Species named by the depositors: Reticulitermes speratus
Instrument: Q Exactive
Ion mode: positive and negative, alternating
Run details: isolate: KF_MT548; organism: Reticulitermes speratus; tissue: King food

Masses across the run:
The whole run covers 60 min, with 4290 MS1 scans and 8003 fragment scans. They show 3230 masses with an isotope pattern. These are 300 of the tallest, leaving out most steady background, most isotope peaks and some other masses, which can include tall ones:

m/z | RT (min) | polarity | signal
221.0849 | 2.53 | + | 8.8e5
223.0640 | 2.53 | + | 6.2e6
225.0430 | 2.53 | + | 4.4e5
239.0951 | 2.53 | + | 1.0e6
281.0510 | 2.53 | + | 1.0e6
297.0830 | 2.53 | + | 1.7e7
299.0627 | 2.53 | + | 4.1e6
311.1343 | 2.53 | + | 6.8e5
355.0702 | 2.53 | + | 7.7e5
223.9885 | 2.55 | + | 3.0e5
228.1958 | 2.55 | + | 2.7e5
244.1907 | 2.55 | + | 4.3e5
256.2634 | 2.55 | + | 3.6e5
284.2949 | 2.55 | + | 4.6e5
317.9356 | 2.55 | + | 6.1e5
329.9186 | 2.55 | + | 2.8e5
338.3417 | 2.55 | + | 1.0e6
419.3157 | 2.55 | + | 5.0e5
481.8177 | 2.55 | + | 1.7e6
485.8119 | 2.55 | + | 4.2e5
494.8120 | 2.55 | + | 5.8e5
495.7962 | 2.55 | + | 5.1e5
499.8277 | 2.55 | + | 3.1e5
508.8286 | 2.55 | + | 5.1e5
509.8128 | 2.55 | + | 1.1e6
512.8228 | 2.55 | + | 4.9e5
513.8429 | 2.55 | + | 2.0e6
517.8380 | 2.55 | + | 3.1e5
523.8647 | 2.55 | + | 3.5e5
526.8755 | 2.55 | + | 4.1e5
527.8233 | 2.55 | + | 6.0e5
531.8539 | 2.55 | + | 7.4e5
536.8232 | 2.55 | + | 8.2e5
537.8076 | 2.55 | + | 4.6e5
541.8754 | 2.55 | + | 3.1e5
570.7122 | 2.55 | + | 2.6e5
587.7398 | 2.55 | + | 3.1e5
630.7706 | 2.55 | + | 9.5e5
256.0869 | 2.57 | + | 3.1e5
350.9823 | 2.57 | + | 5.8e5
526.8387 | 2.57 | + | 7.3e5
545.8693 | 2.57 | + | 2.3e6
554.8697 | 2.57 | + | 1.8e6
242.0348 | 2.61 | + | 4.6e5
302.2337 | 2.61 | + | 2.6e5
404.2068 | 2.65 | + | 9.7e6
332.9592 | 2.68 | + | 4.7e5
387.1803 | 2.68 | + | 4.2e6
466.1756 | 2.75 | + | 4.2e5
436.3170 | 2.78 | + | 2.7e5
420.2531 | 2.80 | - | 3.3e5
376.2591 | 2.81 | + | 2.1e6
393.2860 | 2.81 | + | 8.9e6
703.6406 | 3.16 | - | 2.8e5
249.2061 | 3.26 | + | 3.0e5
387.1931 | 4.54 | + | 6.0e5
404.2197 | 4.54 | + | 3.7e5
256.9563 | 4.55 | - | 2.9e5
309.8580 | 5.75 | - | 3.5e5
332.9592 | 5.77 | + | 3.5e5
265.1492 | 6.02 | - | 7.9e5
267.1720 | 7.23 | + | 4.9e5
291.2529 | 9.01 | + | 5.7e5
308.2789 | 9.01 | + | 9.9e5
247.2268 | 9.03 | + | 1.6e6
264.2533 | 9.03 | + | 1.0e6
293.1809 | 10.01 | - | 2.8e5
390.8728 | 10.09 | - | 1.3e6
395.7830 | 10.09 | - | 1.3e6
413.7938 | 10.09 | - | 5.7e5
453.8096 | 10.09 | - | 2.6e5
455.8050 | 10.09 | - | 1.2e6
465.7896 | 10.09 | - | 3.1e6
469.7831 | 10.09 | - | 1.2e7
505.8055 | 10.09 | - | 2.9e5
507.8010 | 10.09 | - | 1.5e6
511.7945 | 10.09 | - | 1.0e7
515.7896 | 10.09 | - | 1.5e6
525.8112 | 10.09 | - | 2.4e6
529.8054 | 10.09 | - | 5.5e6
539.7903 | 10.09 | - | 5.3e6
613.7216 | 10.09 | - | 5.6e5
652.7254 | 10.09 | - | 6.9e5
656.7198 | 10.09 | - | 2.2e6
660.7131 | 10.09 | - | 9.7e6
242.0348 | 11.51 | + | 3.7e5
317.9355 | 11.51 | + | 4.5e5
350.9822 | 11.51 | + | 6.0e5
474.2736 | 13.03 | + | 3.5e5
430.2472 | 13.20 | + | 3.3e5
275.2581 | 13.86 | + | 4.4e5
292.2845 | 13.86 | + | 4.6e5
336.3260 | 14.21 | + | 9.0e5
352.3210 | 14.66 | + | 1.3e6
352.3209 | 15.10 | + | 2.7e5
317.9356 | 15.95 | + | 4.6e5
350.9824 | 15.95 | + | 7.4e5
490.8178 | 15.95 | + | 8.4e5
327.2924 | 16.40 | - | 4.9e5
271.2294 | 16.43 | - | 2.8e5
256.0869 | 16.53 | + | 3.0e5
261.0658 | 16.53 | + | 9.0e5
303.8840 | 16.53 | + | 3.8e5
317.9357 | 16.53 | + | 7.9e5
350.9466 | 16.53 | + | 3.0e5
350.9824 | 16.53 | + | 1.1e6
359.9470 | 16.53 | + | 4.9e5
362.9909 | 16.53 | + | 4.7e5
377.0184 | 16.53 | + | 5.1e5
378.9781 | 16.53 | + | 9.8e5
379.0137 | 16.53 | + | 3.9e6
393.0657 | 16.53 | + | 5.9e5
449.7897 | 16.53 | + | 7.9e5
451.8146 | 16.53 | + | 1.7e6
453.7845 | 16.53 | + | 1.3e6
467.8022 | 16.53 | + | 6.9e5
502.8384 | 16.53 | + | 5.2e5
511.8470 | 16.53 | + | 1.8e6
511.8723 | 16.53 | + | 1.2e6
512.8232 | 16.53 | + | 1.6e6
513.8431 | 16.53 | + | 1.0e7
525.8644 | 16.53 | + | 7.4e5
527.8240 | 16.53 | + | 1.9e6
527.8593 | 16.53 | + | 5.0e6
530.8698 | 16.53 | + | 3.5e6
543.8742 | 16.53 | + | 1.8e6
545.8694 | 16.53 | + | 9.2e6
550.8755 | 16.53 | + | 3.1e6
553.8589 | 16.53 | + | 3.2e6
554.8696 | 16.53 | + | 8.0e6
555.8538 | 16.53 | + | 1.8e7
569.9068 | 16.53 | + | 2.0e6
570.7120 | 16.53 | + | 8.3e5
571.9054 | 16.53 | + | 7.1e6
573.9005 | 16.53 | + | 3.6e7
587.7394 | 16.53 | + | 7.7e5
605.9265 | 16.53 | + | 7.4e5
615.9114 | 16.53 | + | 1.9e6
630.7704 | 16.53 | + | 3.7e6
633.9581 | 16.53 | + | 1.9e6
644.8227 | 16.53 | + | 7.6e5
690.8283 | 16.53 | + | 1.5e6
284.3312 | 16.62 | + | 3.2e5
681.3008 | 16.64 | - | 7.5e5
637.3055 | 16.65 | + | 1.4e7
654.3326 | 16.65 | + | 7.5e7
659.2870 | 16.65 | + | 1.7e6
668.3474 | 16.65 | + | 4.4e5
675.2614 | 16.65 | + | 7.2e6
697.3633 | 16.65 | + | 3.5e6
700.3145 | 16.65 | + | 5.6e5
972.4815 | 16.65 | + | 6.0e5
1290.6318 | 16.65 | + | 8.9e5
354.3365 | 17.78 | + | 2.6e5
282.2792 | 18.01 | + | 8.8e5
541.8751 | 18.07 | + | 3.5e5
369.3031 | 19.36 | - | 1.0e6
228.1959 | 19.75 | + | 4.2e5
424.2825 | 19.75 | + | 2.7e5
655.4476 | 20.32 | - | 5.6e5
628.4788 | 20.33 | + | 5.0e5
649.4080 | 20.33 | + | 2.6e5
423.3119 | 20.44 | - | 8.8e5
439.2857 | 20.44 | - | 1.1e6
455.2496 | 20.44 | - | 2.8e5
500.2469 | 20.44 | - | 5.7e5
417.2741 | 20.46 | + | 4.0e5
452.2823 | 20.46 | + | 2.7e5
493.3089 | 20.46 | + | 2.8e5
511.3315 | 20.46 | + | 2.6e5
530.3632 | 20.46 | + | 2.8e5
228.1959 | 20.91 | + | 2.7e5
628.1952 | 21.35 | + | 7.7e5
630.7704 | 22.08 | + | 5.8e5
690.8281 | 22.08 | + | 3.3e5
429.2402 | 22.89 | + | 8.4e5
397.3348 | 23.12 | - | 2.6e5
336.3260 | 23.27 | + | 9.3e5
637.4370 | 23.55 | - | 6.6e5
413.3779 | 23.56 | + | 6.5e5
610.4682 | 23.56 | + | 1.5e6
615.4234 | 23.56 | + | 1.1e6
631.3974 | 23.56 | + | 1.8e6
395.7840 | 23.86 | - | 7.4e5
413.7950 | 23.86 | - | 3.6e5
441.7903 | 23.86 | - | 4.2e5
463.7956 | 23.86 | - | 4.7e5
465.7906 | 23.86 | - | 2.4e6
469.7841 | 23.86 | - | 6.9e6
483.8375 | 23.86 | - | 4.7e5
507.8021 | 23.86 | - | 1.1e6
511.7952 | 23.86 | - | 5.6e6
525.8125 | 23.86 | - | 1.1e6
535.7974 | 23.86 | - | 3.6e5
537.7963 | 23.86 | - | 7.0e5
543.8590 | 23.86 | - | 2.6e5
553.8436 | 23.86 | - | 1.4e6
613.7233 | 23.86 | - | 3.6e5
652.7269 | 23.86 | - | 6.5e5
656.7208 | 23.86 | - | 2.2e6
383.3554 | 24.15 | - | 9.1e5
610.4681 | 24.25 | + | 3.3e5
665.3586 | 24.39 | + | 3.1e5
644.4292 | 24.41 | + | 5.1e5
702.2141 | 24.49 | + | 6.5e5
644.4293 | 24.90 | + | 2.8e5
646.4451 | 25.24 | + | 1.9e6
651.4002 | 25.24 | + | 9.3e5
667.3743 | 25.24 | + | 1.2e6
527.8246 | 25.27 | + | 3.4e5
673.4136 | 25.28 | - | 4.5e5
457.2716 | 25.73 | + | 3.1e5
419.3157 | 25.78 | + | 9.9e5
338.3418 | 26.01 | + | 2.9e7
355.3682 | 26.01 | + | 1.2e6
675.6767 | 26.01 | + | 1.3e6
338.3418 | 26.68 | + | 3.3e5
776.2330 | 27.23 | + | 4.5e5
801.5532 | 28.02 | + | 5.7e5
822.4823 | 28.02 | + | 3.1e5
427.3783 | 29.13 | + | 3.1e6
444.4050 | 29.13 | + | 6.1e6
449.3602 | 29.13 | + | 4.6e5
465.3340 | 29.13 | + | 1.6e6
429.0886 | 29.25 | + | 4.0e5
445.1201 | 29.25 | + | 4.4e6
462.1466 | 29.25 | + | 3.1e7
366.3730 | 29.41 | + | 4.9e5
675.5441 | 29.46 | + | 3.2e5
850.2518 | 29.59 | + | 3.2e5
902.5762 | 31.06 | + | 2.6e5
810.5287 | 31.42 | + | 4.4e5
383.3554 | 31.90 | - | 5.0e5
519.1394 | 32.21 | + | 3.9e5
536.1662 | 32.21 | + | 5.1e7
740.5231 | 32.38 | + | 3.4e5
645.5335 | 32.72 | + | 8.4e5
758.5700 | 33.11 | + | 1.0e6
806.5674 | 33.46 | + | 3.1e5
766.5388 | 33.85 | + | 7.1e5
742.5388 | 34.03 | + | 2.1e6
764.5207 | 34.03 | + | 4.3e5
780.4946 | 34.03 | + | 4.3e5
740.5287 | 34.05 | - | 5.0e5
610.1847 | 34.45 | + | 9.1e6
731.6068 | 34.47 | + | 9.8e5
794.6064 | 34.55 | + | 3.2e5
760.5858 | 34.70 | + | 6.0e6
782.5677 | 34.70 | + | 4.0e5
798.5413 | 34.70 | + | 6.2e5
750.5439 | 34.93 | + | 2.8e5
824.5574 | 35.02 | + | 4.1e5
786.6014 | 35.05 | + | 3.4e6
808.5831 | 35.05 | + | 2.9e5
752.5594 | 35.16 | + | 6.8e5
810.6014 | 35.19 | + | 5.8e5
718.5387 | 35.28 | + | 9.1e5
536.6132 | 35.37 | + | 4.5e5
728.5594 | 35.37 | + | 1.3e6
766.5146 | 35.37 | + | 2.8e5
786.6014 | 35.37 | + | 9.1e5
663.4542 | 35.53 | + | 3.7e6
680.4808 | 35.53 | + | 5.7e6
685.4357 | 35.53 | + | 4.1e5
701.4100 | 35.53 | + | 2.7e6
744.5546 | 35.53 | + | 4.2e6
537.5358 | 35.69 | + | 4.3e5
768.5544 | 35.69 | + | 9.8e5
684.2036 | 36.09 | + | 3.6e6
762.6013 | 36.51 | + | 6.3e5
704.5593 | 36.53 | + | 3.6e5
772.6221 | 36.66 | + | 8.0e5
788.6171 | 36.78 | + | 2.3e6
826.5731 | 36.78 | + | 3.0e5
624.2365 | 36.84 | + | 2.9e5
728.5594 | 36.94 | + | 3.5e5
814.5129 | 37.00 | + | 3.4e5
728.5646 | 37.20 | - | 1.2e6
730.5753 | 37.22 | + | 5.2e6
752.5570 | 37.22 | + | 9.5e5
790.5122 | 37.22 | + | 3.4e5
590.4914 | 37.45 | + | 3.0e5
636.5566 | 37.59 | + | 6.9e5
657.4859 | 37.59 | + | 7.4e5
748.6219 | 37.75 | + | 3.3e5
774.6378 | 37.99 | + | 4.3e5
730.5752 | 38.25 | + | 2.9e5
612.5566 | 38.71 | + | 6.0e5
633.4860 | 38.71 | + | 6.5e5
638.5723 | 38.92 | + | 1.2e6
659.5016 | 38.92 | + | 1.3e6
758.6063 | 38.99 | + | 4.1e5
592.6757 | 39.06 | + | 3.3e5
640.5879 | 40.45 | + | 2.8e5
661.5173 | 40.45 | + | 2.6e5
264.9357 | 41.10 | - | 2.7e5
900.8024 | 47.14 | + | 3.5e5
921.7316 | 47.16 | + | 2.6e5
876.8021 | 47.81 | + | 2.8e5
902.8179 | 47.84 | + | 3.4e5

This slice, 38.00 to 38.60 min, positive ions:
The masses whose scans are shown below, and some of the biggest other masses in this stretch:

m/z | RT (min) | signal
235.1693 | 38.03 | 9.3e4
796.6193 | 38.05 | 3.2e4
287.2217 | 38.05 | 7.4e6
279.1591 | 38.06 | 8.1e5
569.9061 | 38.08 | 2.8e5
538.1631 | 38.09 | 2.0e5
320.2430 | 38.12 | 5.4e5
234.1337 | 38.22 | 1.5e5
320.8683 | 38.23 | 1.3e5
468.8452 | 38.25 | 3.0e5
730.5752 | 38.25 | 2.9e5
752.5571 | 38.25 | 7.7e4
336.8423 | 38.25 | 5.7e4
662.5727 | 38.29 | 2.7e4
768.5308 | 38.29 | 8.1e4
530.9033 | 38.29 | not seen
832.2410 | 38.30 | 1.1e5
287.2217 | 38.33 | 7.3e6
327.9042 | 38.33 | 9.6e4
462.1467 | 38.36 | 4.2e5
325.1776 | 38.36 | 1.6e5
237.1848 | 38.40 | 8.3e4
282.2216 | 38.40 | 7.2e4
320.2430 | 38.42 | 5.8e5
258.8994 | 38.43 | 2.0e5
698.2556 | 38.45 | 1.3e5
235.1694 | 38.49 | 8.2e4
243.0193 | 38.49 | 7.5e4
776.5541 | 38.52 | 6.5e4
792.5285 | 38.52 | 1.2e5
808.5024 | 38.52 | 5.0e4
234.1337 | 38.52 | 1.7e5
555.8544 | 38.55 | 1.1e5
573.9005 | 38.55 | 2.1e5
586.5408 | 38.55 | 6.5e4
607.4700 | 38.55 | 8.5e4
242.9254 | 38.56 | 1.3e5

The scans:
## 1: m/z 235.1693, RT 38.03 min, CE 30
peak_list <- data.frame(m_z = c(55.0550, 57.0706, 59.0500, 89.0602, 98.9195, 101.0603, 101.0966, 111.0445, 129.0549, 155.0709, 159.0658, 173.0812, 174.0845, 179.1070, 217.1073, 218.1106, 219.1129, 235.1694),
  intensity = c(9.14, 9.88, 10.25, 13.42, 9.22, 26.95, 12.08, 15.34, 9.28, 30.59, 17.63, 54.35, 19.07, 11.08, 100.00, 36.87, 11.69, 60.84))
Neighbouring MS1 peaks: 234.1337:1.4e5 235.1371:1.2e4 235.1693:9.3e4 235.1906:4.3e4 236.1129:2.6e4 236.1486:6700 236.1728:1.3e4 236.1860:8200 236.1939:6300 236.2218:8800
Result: Tentative composition C15H23O2+. The call may need more than this one scan. Some main peaks are unassigned, so the spectrum may be mixed.

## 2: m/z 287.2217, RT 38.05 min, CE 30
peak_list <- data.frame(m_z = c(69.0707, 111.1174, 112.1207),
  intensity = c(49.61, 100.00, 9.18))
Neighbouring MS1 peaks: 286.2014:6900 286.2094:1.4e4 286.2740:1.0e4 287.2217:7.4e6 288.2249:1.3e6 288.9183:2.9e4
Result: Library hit: 2,2,4-Trimethyl-1,3-pentadienol diisobutyrate; C16H30O4; [M+H]+; CC(C)C(=O)OCC(C)(C)C(OC(=O)C(C)C)C(C)C. Stereochemistry is not determined.
Peak formulas, by exact mass:
- m/z 111.1174 C8H15+ (C8H16O4 lost)
- m/z 69.0707 C5H9+

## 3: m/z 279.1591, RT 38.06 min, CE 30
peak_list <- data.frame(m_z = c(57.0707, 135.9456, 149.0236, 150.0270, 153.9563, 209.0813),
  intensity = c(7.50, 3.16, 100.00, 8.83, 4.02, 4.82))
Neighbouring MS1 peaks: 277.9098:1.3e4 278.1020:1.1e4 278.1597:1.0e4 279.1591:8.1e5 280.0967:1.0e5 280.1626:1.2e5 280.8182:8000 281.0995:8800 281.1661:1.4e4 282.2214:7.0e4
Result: Tentatively Dibutyl phthalate, CCCCOC(=O)c1ccccc1C(=O)OCCCC or a related isomer (C16H22O4, [M+H]+). (p = 0.55). Class: Benzene and substituted derivatives.
Peak formulas, by exact mass:
- m/z 209.0813 C11H13O4+ (C5H10 lost)
- m/z 149.0236 C8H5O3+ (C8H18O lost)
- m/z 57.0707 C4H9+

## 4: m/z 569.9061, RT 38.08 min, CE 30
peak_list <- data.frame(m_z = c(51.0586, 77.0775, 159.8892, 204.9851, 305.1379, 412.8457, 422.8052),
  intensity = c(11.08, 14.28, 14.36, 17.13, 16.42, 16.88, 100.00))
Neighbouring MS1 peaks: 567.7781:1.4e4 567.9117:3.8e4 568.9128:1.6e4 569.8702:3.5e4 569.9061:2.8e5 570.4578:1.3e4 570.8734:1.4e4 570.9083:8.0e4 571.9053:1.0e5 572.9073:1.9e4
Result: Reads as inorganic or metal-containing ion. (p = 0.65)

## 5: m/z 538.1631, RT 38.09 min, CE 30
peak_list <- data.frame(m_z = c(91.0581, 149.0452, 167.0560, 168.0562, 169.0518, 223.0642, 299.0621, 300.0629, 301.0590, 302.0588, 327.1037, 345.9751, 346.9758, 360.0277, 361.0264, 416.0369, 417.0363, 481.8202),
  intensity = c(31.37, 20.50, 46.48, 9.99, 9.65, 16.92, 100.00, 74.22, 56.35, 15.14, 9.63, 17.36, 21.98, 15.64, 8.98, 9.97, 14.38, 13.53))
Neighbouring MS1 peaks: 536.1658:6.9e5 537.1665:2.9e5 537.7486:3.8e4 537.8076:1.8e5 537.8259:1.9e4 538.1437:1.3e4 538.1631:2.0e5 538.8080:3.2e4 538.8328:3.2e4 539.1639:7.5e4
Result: Not annotated. The spectrum may be mixed.

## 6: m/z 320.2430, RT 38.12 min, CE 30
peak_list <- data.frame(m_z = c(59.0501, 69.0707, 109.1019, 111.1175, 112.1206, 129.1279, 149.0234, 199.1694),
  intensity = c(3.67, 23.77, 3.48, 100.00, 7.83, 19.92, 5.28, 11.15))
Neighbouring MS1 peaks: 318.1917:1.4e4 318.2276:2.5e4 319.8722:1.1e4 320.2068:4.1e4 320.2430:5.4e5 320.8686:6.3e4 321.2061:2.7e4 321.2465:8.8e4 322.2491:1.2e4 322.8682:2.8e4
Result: Likely formula C16H30O5 ([M+NH4]+, ion C16H34NO5+). (p = 0.96).
Peak formulas, by exact mass:
- m/z 199.1694 C12H23O2+ (C4H11NO3 lost)
- m/z 129.1279 C8H17O+ (C8H17NO4 lost)
- m/z 111.1175 C8H15+
- m/z 69.0707 C5H9+

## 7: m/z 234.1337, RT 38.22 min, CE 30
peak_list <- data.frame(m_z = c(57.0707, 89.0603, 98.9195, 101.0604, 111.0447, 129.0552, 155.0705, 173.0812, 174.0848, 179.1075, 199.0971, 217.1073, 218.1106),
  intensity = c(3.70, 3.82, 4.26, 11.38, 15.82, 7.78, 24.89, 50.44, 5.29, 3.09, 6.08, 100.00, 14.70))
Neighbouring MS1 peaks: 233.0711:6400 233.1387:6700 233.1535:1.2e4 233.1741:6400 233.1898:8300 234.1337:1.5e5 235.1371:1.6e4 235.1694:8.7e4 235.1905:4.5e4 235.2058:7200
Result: Ion formula C10H20NO5+; adduct and structure open. (p = 1.00).
Peak formulas, by exact mass:
- m/z 217.1073 C10H17O5+ (NH3 lost)
- m/z 199.0971 C10H15O4+ (H2O + NH3 lost)
- m/z 173.0812 C8H13O4+ (C2H7NO lost)
- m/z 155.0705 C8H11O3+
- m/z 129.0552 C6H9O3+ (C4H11NO2 lost)
- m/z 111.0447 C6H7O2+
- m/z 101.0604 C5H9O2+ (C5H11NO3 lost)

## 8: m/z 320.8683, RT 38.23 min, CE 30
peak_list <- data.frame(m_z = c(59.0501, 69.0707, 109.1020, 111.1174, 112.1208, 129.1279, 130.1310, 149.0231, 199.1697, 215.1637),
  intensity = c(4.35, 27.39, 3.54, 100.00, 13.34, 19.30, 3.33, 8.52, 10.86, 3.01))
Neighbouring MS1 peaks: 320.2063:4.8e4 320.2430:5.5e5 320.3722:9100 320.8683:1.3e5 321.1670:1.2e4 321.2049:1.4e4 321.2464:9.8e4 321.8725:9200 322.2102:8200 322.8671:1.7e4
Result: Unassigned. The spectrum may be mixed.

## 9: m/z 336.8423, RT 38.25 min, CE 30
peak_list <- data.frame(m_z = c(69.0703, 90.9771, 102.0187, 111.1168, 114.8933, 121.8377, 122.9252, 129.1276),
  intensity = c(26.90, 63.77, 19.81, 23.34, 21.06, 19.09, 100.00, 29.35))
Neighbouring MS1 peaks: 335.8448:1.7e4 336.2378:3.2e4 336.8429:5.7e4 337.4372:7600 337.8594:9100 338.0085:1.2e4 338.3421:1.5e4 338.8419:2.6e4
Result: Reads as inorganic or metal-containing ion. (p = 0.80)

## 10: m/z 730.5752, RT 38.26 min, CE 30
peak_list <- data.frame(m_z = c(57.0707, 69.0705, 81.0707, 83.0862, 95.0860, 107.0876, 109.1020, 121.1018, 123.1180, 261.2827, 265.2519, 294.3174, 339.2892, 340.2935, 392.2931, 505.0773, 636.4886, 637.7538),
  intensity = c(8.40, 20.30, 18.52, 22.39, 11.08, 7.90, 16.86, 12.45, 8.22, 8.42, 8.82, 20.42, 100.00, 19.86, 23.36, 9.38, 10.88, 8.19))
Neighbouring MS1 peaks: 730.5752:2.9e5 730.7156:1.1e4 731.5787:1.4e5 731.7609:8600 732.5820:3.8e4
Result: Ion formula C41H81NO7P+; adduct and structure open.

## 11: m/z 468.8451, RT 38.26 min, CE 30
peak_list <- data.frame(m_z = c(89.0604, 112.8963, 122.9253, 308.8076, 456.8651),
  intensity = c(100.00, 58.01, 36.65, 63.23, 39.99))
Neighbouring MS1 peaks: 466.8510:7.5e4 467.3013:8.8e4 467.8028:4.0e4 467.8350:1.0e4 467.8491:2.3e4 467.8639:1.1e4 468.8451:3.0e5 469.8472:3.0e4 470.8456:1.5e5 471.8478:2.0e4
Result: Reads as inorganic or metal-containing ion. (p = 0.65)

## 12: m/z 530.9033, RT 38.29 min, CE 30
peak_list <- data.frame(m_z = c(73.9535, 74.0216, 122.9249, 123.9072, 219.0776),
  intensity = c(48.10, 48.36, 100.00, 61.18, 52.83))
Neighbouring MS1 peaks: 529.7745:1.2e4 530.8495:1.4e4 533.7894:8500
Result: Reads as inorganic or metal-containing ion. (p = 0.65)

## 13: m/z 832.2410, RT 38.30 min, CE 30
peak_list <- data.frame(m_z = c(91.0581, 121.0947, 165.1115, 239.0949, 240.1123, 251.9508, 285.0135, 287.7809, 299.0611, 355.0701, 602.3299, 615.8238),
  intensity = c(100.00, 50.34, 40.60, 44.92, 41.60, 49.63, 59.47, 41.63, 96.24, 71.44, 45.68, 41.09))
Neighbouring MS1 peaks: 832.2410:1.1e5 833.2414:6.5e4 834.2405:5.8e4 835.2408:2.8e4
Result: Reads as siloxane background ion. A better scan would help confirm this. (p = 0.93)

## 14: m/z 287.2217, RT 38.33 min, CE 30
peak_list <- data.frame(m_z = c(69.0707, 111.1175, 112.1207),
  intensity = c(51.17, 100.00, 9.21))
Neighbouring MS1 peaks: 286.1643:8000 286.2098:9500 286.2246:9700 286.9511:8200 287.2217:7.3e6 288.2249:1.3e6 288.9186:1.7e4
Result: Level 2: 2,2,4-Trimethyl-1,3-pentadienol diisobutyrate | C16H30O4 | [M+H]+ | CC(C)C(=O)OCC(C)(C)C(OC(=O)C(C)C)C(C)C. Class: Organic acids and derivatives > Carboxylic acids and derivatives.
Peak formulas, by exact mass:
- m/z 111.1175 C8H15+ (C8H16O4 lost)
- m/z 69.0707 C5H9+

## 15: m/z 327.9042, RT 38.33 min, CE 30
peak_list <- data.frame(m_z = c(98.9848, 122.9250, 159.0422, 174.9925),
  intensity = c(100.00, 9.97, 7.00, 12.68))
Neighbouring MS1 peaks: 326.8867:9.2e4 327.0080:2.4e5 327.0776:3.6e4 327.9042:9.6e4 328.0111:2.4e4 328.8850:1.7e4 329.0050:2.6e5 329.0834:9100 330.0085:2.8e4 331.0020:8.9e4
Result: Reads as inorganic or metal-containing ion. (p = 0.80)

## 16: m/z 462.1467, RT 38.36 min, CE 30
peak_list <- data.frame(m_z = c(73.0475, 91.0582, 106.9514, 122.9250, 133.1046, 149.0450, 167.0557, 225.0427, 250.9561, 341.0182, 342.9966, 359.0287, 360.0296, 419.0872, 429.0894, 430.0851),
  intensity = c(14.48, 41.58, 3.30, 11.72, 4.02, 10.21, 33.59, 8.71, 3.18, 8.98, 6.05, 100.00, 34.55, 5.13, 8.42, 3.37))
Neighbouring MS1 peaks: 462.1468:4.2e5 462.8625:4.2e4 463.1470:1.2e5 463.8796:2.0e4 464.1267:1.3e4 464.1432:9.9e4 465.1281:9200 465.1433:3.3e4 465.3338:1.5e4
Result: Reads as siloxane background ion. (p = 0.95)

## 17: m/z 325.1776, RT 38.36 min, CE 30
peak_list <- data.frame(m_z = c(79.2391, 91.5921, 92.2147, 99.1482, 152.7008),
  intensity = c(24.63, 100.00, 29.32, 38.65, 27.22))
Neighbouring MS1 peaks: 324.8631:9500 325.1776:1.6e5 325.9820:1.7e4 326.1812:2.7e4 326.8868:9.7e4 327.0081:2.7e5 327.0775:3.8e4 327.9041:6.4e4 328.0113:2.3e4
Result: Ion formula C16H30KO4+; adduct and structure open. This ion alone may not settle the call. Some main peaks are unassigned, so the spectrum may be mixed.

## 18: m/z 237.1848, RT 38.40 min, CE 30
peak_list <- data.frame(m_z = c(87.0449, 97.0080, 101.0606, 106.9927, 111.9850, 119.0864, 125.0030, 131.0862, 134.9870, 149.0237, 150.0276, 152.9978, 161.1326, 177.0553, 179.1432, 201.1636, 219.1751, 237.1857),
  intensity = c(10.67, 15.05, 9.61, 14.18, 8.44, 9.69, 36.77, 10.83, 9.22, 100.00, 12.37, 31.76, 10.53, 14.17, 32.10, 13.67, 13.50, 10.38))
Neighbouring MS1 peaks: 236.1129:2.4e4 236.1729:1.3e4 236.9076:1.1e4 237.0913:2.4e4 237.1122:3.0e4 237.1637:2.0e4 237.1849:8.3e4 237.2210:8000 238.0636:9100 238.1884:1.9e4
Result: Likely formula C15H24O2 ([M+H]+, ion C15H25O2+). Some main peaks are unassigned, so the spectrum may be mixed. The spectrum may be mixed.

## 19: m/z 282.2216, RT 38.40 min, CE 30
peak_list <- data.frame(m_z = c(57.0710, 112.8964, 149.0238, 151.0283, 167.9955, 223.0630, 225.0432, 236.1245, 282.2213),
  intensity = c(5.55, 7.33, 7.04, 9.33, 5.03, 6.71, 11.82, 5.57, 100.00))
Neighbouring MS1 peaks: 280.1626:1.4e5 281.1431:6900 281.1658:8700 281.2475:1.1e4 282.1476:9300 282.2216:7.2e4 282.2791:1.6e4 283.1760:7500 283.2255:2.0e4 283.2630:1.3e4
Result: Reads as siloxane background ion. (p = 0.95)

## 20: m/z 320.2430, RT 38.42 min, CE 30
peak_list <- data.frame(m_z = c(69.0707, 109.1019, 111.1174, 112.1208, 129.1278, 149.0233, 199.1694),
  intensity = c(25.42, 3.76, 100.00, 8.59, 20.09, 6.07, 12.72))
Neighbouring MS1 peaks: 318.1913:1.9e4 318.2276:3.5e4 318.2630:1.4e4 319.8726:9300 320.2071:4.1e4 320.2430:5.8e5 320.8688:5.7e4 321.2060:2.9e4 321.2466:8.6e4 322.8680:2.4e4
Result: Likely formula C16H30O5 ([M+NH4]+, ion C16H34NO5+). (p = 0.96).
Peak formulas, by exact mass:
- m/z 199.1694 C12H23O2+ (C4H11NO3 lost)
- m/z 129.1278 C8H17O+ (C8H17NO4 lost)
- m/z 111.1174 C8H15+
- m/z 69.0707 C5H9+

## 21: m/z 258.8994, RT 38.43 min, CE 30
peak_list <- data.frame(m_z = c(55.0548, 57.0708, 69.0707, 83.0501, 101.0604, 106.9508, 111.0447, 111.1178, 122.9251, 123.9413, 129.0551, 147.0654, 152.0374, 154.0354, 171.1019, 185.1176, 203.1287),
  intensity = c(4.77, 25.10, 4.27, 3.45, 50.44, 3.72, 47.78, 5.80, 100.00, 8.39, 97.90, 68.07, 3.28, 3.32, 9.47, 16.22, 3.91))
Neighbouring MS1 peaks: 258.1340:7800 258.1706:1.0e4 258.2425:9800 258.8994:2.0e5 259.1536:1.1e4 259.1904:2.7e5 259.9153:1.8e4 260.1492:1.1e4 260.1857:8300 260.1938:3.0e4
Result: Unassigned. The spectrum may be mixed.

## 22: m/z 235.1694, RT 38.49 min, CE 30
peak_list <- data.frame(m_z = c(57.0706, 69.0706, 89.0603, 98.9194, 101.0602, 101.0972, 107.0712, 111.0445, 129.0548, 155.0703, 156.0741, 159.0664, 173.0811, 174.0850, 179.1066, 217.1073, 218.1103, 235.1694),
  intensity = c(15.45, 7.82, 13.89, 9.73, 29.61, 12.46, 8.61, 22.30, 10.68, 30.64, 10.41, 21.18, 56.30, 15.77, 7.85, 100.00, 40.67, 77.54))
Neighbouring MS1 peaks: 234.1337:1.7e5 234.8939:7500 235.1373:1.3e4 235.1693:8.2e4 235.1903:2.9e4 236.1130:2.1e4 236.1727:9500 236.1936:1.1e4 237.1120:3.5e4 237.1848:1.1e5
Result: Tentative composition C15H23O2+. The call may need more than this one scan. Some main peaks are unassigned, so the spectrum may be mixed.

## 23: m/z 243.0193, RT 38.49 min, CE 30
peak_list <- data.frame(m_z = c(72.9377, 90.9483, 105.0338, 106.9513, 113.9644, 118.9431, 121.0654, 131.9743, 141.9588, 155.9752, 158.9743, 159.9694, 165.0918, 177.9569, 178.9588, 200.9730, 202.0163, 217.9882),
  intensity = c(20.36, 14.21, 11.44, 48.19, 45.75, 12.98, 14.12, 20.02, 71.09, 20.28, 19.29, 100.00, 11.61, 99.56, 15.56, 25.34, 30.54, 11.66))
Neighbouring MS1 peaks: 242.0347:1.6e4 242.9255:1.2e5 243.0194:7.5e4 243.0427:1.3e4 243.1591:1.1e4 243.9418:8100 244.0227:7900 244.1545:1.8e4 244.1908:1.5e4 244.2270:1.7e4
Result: Reads as inorganic or metal-containing ion. (p = 0.80) The spectrum may be mixed.

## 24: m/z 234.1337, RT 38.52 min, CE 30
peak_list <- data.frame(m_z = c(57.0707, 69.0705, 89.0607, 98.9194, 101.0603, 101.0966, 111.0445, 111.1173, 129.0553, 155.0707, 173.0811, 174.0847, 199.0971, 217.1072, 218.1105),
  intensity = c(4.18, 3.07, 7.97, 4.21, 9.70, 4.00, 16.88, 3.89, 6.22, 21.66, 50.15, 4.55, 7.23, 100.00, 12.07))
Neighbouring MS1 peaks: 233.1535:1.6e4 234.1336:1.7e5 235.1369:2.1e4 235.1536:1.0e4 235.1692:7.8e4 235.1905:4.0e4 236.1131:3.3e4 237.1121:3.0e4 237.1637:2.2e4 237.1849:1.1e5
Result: Ion formula C10H20NO5+; adduct and structure open. (p = 1.00).
Peak formulas, by exact mass:
- m/z 217.1072 C10H17O5+ (NH3 lost)
- m/z 199.0971 C10H15O4+ (H2O + NH3 lost)
- m/z 173.0811 C8H13O4+ (C2H7NO lost)
- m/z 155.0707 C8H11O3+
- m/z 129.0553 C6H9O3+ (C4H11NO2 lost)
- m/z 111.0445 C6H7O2+
- m/z 101.0966 C6H13O+ (C4H7NO4 lost)
- m/z 101.0603 C5H9O2+ (C5H11NO3 lost)
- m/z 89.0607 C4H9O2+ (C6H11NO3 lost)
- m/z 57.0707 C4H9+ (C6H11NO5 lost)

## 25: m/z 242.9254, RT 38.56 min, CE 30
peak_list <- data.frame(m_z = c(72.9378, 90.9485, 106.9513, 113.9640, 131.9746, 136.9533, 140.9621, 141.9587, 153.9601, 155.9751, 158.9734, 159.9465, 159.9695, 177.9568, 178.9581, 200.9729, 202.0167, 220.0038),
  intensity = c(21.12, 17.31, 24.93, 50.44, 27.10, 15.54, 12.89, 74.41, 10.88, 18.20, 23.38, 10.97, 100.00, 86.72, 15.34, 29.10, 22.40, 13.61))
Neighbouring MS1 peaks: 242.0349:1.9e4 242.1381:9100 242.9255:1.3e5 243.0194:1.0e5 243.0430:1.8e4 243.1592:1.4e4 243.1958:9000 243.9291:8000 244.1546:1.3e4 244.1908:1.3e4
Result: Reads as inorganic or metal-containing ion. (p = 0.80) The spectrum may be mixed.

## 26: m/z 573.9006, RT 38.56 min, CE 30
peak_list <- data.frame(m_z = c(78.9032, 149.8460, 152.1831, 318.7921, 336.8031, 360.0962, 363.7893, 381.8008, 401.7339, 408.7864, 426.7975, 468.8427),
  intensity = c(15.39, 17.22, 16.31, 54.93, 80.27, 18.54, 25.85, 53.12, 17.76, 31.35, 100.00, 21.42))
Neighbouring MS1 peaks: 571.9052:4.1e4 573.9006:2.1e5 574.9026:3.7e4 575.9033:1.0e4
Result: Reads as inorganic or metal-containing ion. (p = 0.80)

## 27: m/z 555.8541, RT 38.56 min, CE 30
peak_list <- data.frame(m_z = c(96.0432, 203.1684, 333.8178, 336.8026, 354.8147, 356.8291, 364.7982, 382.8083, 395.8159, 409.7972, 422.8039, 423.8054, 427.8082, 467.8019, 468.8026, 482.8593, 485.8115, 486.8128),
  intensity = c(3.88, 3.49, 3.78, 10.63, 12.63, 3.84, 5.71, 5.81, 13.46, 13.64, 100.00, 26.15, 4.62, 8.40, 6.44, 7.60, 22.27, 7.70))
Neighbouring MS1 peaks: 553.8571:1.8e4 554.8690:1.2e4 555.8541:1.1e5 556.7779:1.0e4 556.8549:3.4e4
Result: Reads as inorganic or metal-containing ion. (p = 0.80)

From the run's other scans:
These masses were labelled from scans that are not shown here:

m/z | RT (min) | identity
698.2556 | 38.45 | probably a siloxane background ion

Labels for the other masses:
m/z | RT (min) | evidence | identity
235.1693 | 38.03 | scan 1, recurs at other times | tentatively C15H23O2+ (the spectrum may be mixed) (perhaps background, or a peak's tail)
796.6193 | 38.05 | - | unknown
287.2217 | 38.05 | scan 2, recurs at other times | putatively 2,2,4-Trimethyl-1,3-pentadienol diisobutyrate, C16H30O4 [M+H]+, usually a lab contaminant (perhaps background, or a peak's tail)
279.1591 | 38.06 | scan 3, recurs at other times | tentatively Dibutyl phthalate or an isomer, C16H22O4 [M+H]+, usually a lab contaminant (perhaps background, or a peak's tail)
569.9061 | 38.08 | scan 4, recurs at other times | probably an inorganic or metal-containing ion (perhaps background, or a peak's tail)
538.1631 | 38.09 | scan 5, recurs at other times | unknown (perhaps background, or a peak's tail)
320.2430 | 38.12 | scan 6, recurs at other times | probably C16H30O5 [M+NH4]+ (perhaps background, or a peak's tail)
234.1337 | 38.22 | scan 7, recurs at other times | C10H20NO5+ (perhaps background, or a peak's tail)
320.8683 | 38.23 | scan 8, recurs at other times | unknown (perhaps background, or a peak's tail)
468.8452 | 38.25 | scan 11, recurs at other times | probably an inorganic or metal-containing ion (perhaps background, or a peak's tail)
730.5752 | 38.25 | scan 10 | probably C41H81NO7P+, which with 752.5571 and 768.5308 fits [M+H]+ of C41H80NO7P
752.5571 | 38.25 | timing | probably [M+Na]+ of the molecule that gives 730.5752 (C41H80NO7P)
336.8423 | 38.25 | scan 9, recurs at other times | probably an inorganic or metal-containing ion (perhaps background, or a peak's tail)
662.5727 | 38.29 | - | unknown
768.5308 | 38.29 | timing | probably [M+K]+ of the molecule that gives 730.5752 (C41H80NO7P)
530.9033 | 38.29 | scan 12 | probably an inorganic or metal-containing ion (not in the survey scan, so doubtful)
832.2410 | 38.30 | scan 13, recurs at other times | probably a siloxane background ion (perhaps background, or a peak's tail)
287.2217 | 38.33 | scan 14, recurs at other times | putatively 2,2,4-Trimethyl-1,3-pentadienol diisobutyrate, C16H30O4 [M+H]+, usually a lab contaminant (perhaps background, or a peak's tail)
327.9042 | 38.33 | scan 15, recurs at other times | probably an inorganic or metal-containing ion (perhaps background, or a peak's tail)
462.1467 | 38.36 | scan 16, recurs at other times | probably a siloxane background ion (perhaps background, or a peak's tail)
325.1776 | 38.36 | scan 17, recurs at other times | probably C16H30KO4+ (the spectrum may be mixed) (perhaps background, or a peak's tail)
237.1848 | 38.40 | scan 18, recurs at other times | probably C15H24O2 [M+H]+ (the spectrum may be mixed) (perhaps background, or a peak's tail)
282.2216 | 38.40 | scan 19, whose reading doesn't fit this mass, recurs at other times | unknown (perhaps background, or a peak's tail)
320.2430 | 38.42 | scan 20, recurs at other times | probably C16H30O5 [M+NH4]+ (perhaps background, or a peak's tail)
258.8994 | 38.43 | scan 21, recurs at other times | unknown (perhaps background, or a peak's tail)
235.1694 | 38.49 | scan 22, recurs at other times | tentatively C15H23O2+ (the spectrum may be mixed) (perhaps background, or a peak's tail)
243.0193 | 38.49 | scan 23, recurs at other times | probably an inorganic or metal-containing ion (perhaps background, or a peak's tail)
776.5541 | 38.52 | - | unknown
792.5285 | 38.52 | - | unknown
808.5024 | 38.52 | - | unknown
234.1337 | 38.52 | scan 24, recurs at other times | C10H20NO5+ (perhaps background, or a peak's tail)
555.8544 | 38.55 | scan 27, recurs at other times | probably an inorganic or metal-containing ion (perhaps background, or a peak's tail)
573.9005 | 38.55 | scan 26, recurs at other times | probably an inorganic or metal-containing ion (perhaps background, or a peak's tail)
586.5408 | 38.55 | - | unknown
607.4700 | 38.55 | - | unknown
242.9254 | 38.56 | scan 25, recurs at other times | probably an inorganic or metal-containing ion (perhaps background, or a peak's tail)

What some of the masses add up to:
- At 38.25 min, 3 masses probably come from one molecule, C41H80NO7P: 730.5752 [M+H]+, 752.5571 [M+Na]+ and 768.5308 [M+K]+.